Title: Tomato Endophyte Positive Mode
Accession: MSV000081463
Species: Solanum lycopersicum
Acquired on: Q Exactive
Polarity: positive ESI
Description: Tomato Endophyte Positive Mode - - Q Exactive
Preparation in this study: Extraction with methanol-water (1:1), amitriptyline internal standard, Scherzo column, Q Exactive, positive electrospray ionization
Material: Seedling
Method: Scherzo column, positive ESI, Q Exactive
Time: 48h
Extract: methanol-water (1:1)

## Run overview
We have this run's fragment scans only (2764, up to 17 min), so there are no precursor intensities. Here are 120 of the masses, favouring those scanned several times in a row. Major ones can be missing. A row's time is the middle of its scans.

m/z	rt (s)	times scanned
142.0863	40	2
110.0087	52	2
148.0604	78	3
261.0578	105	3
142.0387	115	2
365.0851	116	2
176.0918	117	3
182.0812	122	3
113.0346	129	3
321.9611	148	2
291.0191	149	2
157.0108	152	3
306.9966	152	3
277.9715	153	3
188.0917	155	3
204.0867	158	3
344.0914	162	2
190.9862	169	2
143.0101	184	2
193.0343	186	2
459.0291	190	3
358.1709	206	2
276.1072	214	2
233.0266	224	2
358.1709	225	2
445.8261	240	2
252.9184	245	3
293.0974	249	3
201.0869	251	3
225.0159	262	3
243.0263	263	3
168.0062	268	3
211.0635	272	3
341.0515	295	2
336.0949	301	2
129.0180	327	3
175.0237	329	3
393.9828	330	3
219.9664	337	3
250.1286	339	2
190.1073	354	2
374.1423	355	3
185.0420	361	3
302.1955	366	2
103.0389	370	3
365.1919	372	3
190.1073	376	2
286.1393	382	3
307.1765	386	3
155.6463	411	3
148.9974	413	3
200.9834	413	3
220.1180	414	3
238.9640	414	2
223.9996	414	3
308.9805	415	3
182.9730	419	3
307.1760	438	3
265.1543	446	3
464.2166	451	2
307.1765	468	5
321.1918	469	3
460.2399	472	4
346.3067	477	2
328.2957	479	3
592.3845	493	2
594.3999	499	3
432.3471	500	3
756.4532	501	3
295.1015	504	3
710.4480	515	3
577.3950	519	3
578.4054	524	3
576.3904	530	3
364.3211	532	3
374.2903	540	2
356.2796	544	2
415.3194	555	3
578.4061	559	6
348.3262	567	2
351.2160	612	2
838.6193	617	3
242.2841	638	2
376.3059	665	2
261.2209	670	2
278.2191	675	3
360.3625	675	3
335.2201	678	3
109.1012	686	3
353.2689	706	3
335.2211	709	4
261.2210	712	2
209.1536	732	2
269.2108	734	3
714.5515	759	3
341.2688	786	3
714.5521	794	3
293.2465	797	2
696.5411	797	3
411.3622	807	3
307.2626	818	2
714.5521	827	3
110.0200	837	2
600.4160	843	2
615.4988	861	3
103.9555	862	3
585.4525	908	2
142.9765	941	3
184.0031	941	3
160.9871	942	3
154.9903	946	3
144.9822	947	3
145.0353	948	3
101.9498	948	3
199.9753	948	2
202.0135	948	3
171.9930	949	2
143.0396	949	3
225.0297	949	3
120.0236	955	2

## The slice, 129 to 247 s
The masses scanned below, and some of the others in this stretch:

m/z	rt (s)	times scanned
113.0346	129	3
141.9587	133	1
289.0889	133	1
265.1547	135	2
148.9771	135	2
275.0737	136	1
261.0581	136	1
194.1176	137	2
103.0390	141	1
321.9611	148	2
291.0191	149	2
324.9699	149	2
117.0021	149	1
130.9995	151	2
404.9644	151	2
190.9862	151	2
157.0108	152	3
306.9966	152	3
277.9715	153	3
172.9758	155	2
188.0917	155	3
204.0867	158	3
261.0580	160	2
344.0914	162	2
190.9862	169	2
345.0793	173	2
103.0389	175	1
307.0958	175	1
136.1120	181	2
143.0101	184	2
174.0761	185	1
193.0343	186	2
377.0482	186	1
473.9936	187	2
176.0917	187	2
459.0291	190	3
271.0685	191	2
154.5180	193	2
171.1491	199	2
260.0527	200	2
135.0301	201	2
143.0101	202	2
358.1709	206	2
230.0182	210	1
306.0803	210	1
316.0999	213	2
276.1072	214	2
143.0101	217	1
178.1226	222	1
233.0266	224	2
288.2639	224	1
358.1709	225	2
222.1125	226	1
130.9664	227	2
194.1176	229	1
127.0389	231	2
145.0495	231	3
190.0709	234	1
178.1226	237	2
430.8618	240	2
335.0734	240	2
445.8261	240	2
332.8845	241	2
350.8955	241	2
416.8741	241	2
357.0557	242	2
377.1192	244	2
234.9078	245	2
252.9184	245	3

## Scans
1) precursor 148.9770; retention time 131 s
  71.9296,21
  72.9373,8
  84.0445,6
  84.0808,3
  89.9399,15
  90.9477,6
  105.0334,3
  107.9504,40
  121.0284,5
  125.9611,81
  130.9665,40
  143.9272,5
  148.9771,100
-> Likely iron adduct ion: FeC2H7NO3+.

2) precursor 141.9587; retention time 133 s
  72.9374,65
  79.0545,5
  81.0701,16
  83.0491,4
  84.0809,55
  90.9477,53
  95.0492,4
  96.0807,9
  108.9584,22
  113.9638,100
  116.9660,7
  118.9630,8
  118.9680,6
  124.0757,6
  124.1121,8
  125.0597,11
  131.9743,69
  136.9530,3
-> Likely inorganic or metal-containing ion.

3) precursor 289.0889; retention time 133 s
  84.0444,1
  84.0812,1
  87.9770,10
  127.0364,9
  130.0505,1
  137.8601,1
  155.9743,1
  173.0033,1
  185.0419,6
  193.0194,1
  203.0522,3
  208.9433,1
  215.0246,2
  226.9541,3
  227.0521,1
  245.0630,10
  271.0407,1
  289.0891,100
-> Mass differences fit C6H10O5 to 127.0364. Low-mass fragments fit 84.0812 C5H10N+, 84.0444 C4H6NO+. Formula: undetermined. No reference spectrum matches.

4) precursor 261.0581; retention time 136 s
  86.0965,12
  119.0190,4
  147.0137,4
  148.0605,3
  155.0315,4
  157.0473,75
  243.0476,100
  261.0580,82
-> Mass differences fit H2O to 243.0476. Formula: undetermined. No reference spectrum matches.

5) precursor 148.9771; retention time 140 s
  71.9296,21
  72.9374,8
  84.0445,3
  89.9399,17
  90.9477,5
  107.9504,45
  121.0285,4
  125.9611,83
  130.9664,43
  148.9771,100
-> Likely iron adduct ion: FeC2H7NO3+.

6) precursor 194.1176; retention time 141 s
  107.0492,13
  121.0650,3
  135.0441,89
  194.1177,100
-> Tentatively (4-carboxyphenyl)methyl-trimethylazanium, C[N+](C)(C)Cc1ccc(C(=O)O)cc1 or a related isomer (C11H16NO2, [M]+).
Chance of each structure for C11H16NO2 [M]+:
(4-carboxyphenyl)methyl-trimethylazanium, C[N+](C)(C)Cc1ccc(C(=O)O)cc1 (33%)
(3-carboxyphenyl)methyl-trimethylazanium, C[N+](C)(C)Cc1cccc(C(=O)O)c1 (6%)
not listed (61%)
Fragment ions:
194.1177 C11H16NO2+ (precursor)
135.0441 C8H7O2+ loss of C3H9N
107.0492 C7H7O+ loss of C4H9NO

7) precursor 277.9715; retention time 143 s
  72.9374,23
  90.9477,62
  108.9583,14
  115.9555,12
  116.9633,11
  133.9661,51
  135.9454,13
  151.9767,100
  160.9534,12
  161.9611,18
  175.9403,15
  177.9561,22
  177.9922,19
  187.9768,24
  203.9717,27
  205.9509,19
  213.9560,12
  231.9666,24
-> Likely inorganic or metal-containing ion.

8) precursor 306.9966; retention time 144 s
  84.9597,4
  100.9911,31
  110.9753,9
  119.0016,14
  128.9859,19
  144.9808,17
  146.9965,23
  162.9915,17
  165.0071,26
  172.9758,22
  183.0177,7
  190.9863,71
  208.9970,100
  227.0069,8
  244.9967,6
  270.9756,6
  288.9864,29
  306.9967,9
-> Likely calcium adduct ion: CaC8H11O10+.

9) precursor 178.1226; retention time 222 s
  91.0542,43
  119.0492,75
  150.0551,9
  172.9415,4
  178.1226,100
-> The ion is C11H16NO+.
Chance of each structure for C11H16NO [M]+:
[(E)-2-(4-hydroxyphenyl)ethenyl]-trimethylazanium, C[N+](C)(C)C=Cc1ccc(O)cc1 (12%)
trimethyl(phenacyl)azanium, C[N+](C)(C)CC(=O)c1ccccc1 (10%)
trimethyl-(4-methylbenzoyl)azanium, Cc1ccc(C(=O)[N+](C)(C)C)cc1 (6%)
(2-formylphenyl)methyl-trimethylazanium, C[N+](C)(C)Cc1ccccc1C=O (5%)
not listed (67%)
Fragment ions:
178.1226 C11H16NO+ (precursor)
119.0492 C8H7O+ loss of C3H9N
91.0542 C7H7+ loss of C4H9NO

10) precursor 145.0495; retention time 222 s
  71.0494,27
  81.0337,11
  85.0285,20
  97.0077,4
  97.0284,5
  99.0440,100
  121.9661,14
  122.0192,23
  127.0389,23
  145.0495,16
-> The ion is C6H9O4+.
Fragment ions:
145.0495 C6H9O4+ (precursor)
127.0389 C6H7O3+ loss of H2O
99.0440 C5H7O2+ loss of CH2O2
97.0284 C5H5O2+ loss of CH4O2
85.0285 C4H5O2+ loss of C2H4O2
81.0337 C5H5O+ loss of CH2O2 + H2O
71.0494 C4H7O+ loss of C2H2O3

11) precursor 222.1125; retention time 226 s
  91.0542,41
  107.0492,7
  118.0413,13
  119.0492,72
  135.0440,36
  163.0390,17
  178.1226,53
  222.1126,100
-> The ion is C12H16NO3+.
Fragment ions:
222.1126 C12H16NO3+ (precursor)
178.1226 C11H16NO+ loss of CO2
163.0390 C9H7O3+ loss of C3H9N
135.0440 C8H7O2+ loss of C4H9NO
119.0492 C8H7O+ loss of C4H9NO2
118.0413 C8H6O+•
107.0492 C7H7O+ loss of C5H9NO2
91.0542 C7H7+ loss of C5H9NO3

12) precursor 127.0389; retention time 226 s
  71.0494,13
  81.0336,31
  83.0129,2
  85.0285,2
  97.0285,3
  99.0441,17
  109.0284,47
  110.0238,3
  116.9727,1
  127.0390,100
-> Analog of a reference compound (Cc1cc(O)c(C)o1); mass difference +13.9793, +O -H2. Likely C6H6O3, observed as [M+H]+. Reads as CH2 oxidized to a carbonyl. The link is tentative.
Fragment ions:
127.0390 C6H7O3+ (precursor)
109.0284 C6H5O2+ loss of H2O
99.0441 C5H7O2+ loss of CO
85.0285 C4H5O2+ loss of C2H2O
83.0129 C4H3O2+ loss of C2H4O
81.0336 C5H5O+ loss of CH2O2
71.0494 C4H7O+ loss of C2O2

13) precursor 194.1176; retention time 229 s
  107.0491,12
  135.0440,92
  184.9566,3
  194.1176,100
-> The ion is C11H16NO2+.
Fragment ions:
194.1176 C11H16NO2+ (precursor)
135.0440 C8H7O2+ loss of C3H9N
107.0491 C7H7O+ loss of C4H9NO

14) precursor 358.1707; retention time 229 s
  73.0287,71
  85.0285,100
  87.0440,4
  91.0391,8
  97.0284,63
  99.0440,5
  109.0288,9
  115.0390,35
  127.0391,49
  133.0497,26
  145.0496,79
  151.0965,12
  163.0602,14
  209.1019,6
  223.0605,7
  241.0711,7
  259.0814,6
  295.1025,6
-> Ion C13H28NO10+, likely [M+NH4]+ of C13H24O10; structure open. Likely class: Organooxygen compounds.
Chance of each structure for C13H24O10 [M+NH4]+:
Gaultherioside, CCOC1OC(COC2OCC(O)C(O)C2O)C(O)C(O)C1O (56%)
CCOC1OCC(O)C(O)C1OC1OC(CO)C(O)C(O)C1O (4%)
not listed (40%)
Fragment ions:
295.1025 C11H19O9+
259.0814 C11H15O7+
241.0711 C11H13O6+
209.1019 C8H17O6+ loss of C5H11NO4
163.0602 C6H11O5+ loss of C7H17NO5
151.0965 C6H15O4+
145.0496 C6H9O4+
133.0497 C5H9O4+
127.0391 C6H7O3+
115.0390 C5H7O3+
109.0288 C6H5O2+
99.0440 C5H7O2+
97.0284 C5H5O2+
91.0391 C3H7O3+
85.0285 C4H5O2+
73.0287 C3H5O2+

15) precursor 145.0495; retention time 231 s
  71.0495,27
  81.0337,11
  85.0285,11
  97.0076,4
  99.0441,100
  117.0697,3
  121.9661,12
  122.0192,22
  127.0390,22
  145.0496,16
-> The ion is C6H9O4+.
Fragment ions:
145.0496 C6H9O4+ (precursor)
127.0390 C6H7O3+ loss of H2O
99.0441 C5H7O2+ loss of CH2O2
85.0285 C4H5O2+ loss of C2H4O2
81.0337 C5H5O+ loss of CH2O2 + H2O
71.0495 C4H7O+ loss of C2H2O3

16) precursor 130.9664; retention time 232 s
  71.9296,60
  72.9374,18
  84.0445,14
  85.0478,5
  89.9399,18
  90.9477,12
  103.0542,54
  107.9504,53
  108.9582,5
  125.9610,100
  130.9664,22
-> Likely inorganic or metal-containing ion.

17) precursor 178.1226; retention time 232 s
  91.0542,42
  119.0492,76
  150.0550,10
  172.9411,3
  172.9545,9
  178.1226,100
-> The ion is C11H16NO+.
Chance of each structure for C11H16NO [M]+:
[(E)-2-(4-hydroxyphenyl)ethenyl]-trimethylazanium, C[N+](C)(C)C=Cc1ccc(O)cc1 (12%)
trimethyl(phenacyl)azanium, C[N+](C)(C)CC(=O)c1ccccc1 (10%)
trimethyl-(4-methylbenzoyl)azanium, Cc1ccc(C(=O)[N+](C)(C)C)cc1 (6%)
(2-formylphenyl)methyl-trimethylazanium, C[N+](C)(C)Cc1ccccc1C=O (5%)
not listed (67%)
Fragment ions:
178.1226 C11H16NO+ (precursor)
119.0492 C8H7O+ loss of C3H9N
91.0542 C7H7+ loss of C4H9NO

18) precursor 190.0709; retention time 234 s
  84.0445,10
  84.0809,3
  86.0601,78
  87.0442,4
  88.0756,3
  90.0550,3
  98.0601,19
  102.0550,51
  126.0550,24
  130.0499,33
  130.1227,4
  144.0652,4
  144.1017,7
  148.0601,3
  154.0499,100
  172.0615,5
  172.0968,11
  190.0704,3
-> Ion C7H12NO5+, likely [M+H]+ of C7H11NO5; structure open. Likely class: Carboxylic acids and derivatives.
Chance of each structure for C7H11NO5 [M+H]+:
4-[(2-carboxyacetyl)amino]butanoic acid, O=C(O)CCCNC(=O)CC(=O)O (in silico) (16%)
O=C(O)CCCNC(=O)C(=O)CO (in silico) (3%)
not listed (81%)
Fragment ions:
190.0704 C7H12NO5+ (precursor)
154.0499 C7H8NO3+ loss of 2 H2O
130.0499 C5H8NO3+ loss of C2H4O2
126.0550 C6H8NO2+ loss of CH2O2 + H2O
102.0550 C4H8NO2+ loss of C3H4O3
98.0601 C5H8NO+ loss of C2H4O4
86.0601 C4H8NO+ loss of C3H4O4
84.0445 C4H6NO+ loss of C3H6O4

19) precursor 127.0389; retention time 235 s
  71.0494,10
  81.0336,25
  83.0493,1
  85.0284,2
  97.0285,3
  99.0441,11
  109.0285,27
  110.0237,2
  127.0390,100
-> The ion is C6H7O3+.
Fragment ions:
127.0390 C6H7O3+ (precursor)
109.0285 C6H5O2+ loss of H2O
99.0441 C5H7O2+ loss of CO
97.0285 C5H5O2+ loss of CH2O
85.0284 C4H5O2+ loss of C2H2O
81.0336 C5H5O+ loss of CH2O2
71.0494 C4H7O+ loss of C2O2

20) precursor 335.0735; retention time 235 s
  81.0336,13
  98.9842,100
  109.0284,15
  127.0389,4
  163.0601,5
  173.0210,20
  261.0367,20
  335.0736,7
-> Ion C9H20O11P+, likely [M+H]+ of C9H19O11P; structure open.
Chance of each structure for C9H19O11P [M+H]+:
Glycerylphosphoinositol, O=P(O)(OCC(O)CO)OC1C(O)C(O)C(O)C(O)C1O (39%)
O=P(O)(OCC(O)CO)OC1OC(CO)C(O)C(O)C1O (4%)
O=P(O)(OC(CO)CO)OC1C(O)C(O)C(O)C(O)C1O (in silico) (3%)
not listed (54%)
Fragment ions:
335.0736 C9H20O11P+ (precursor)
261.0367 C6H14O9P+ loss of C3H6O2
173.0210 C3H10O6P+ loss of C6H10O5
163.0601 C6H11O5+ loss of C3H9O6P
109.0284 C6H5O2+
98.9842 H4O4P+
81.0336 C5H5O+

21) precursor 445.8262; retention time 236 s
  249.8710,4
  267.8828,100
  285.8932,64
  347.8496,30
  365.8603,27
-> Likely inorganic or metal-containing ion.

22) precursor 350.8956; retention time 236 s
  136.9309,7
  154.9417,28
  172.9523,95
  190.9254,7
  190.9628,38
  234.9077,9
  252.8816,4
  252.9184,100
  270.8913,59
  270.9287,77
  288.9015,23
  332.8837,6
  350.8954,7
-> Likely inorganic or metal-containing ion.

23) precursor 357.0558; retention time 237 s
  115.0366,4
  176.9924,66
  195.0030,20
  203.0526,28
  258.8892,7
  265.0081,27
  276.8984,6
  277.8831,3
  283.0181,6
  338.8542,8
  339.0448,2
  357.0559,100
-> Elutes with scan 20, and together they fit one molecule, C9H19O11P, as [M+H]+ there and [M+Na]+ here. The ion is then C9H19NaO11P+.
Chance of each structure for C9H19O11P [M+Na]+:
Glycerylphosphoinositol, O=P(O)(OCC(O)CO)OC1C(O)C(O)C(O)C(O)C1O (40%)
O=P(O)(OC(CO)CO)OC1C(O)C(O)C(O)C(O)C1O (in silico) (5%)
O=P(O)(OCC(O)CO)OC1OC(CO)C(O)C(O)C1O (4%)
not listed (51%)
Fragment ions:
357.0559 C9H19NaO11P+ (precursor)
283.0181 C6H13NaO9P+ loss of C3H6O2
265.0081 C6H11NaO8P+ loss of C3H8O3
203.0526 C6H12NaO6+ loss of C3H7O5P
195.0030 C3H9NaO6P+ loss of C6H10O5
176.9924 C3H7NaO5P+ loss of C6H12O6
115.0366 C3H8NaO3+

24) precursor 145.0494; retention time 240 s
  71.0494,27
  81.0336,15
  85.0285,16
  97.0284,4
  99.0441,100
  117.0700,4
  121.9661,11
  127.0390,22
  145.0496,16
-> The ion is C6H9O4+.
Fragment ions:
145.0496 C6H9O4+ (precursor)
127.0390 C6H7O3+ loss of H2O
99.0441 C5H7O2+ loss of CH2O2
97.0284 C5H5O2+ loss of CH4O2
85.0285 C4H5O2+ loss of C2H4O2
81.0336 C5H5O+ loss of CH2O2 + H2O
71.0494 C4H7O+ loss of C2H2O3

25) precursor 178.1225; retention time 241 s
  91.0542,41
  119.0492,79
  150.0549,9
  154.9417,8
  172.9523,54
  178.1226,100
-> The ion is C11H16NO+.
Chance of each structure for C11H16NO [M]+:
(2-formylphenyl)methyl-trimethylazanium, C[N+](C)(C)Cc1ccccc1C=O (25%)
[(E)-2-(4-hydroxyphenyl)ethenyl]-trimethylazanium, C[N+](C)(C)C=Cc1ccc(O)cc1 (6%)
trimethyl(phenacyl)azanium, C[N+](C)(C)CC(=O)c1ccccc1 (5%)
trimethyl-(4-methylbenzoyl)azanium, Cc1ccc(C(=O)[N+](C)(C)C)cc1 (4%)
not listed (60%)
Fragment ions:
178.1226 C11H16NO+ (precursor)
119.0492 C8H7O+ loss of C3H9N
91.0542 C7H7+ loss of C4H9NO

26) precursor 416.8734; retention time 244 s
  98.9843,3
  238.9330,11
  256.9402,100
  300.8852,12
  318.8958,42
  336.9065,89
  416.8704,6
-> Likely inorganic or metal-containing ion.

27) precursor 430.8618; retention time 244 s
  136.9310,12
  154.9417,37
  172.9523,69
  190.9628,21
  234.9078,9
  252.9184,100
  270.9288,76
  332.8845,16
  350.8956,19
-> Likely inorganic or metal-containing ion.

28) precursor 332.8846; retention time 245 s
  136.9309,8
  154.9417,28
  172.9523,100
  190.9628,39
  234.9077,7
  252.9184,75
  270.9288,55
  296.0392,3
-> Likely inorganic or metal-containing ion.

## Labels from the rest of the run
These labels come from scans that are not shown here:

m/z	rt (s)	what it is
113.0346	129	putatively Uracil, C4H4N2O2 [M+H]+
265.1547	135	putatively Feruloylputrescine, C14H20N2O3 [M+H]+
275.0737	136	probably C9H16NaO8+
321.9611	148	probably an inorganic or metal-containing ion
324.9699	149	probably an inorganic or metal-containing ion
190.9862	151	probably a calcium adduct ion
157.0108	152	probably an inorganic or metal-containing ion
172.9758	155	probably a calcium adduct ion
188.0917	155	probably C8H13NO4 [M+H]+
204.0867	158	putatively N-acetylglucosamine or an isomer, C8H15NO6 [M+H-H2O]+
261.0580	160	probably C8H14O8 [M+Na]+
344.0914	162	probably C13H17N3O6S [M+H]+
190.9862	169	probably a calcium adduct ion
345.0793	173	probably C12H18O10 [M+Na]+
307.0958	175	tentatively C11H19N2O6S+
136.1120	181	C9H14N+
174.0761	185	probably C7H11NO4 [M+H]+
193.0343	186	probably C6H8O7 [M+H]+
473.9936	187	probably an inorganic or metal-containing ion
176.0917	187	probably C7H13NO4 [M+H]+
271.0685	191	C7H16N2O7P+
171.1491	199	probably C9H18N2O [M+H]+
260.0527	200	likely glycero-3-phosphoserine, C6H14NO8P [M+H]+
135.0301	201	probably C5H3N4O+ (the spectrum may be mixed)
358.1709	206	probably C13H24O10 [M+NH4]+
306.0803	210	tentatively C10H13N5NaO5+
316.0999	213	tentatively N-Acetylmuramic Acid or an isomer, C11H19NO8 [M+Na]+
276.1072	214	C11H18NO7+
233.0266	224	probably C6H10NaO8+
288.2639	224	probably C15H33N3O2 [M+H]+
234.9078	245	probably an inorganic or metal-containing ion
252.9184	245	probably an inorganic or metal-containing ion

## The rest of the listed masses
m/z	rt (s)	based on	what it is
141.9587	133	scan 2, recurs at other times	probably an inorganic or metal-containing ion (perhaps background, or a peak's tail)
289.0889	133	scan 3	unassigned
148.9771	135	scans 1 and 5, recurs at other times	probably an iron adduct ion (perhaps background, or a peak's tail)
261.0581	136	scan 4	unassigned
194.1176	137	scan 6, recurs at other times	tentatively (4-carboxyphenyl)methyl-trimethylazanium or an isomer, C11H16NO2 [M]+, usually a lab contaminant (perhaps background, or a peak's tail)
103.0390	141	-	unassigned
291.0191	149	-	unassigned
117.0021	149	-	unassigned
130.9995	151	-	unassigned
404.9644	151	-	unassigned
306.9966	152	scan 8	probably a calcium adduct ion
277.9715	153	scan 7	probably an inorganic or metal-containing ion
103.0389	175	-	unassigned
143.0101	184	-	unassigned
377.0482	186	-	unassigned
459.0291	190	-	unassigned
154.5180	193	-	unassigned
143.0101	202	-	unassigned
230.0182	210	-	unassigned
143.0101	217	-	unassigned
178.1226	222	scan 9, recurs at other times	C11H16NO+ (perhaps background, or a peak's tail)
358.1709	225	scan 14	probably C13H24O10 [M+NH4]+
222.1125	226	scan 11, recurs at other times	C12H16NO3+ (perhaps background, or a peak's tail)
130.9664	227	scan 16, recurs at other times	probably an inorganic or metal-containing ion (perhaps background, or a peak's tail)
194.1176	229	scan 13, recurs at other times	C11H16NO2+ (perhaps background, or a peak's tail)
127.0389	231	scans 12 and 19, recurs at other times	probably C6H6O3 [M+H]+ (perhaps background, or a peak's tail)
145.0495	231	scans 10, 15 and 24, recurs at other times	C6H9O4+ (perhaps background, or a peak's tail)
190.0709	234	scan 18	probably C7H11NO5 [M+H]+
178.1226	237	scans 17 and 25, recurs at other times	C11H16NO+ (perhaps background, or a peak's tail)
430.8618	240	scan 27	probably an inorganic or metal-containing ion
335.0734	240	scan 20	probably C9H19O11P [M+H]+
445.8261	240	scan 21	probably an inorganic or metal-containing ion
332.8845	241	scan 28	probably an inorganic or metal-containing ion
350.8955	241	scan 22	probably an inorganic or metal-containing ion
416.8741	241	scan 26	probably an inorganic or metal-containing ion
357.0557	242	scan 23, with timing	probably [M+Na]+ of the molecule that gives 335.0734 (C9H19O11P)
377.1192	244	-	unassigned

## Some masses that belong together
- At 240 s, 2 masses probably come from one molecule, C9H19O11P: 335.0734 [M+H]+ and 357.0557 [M+Na]+.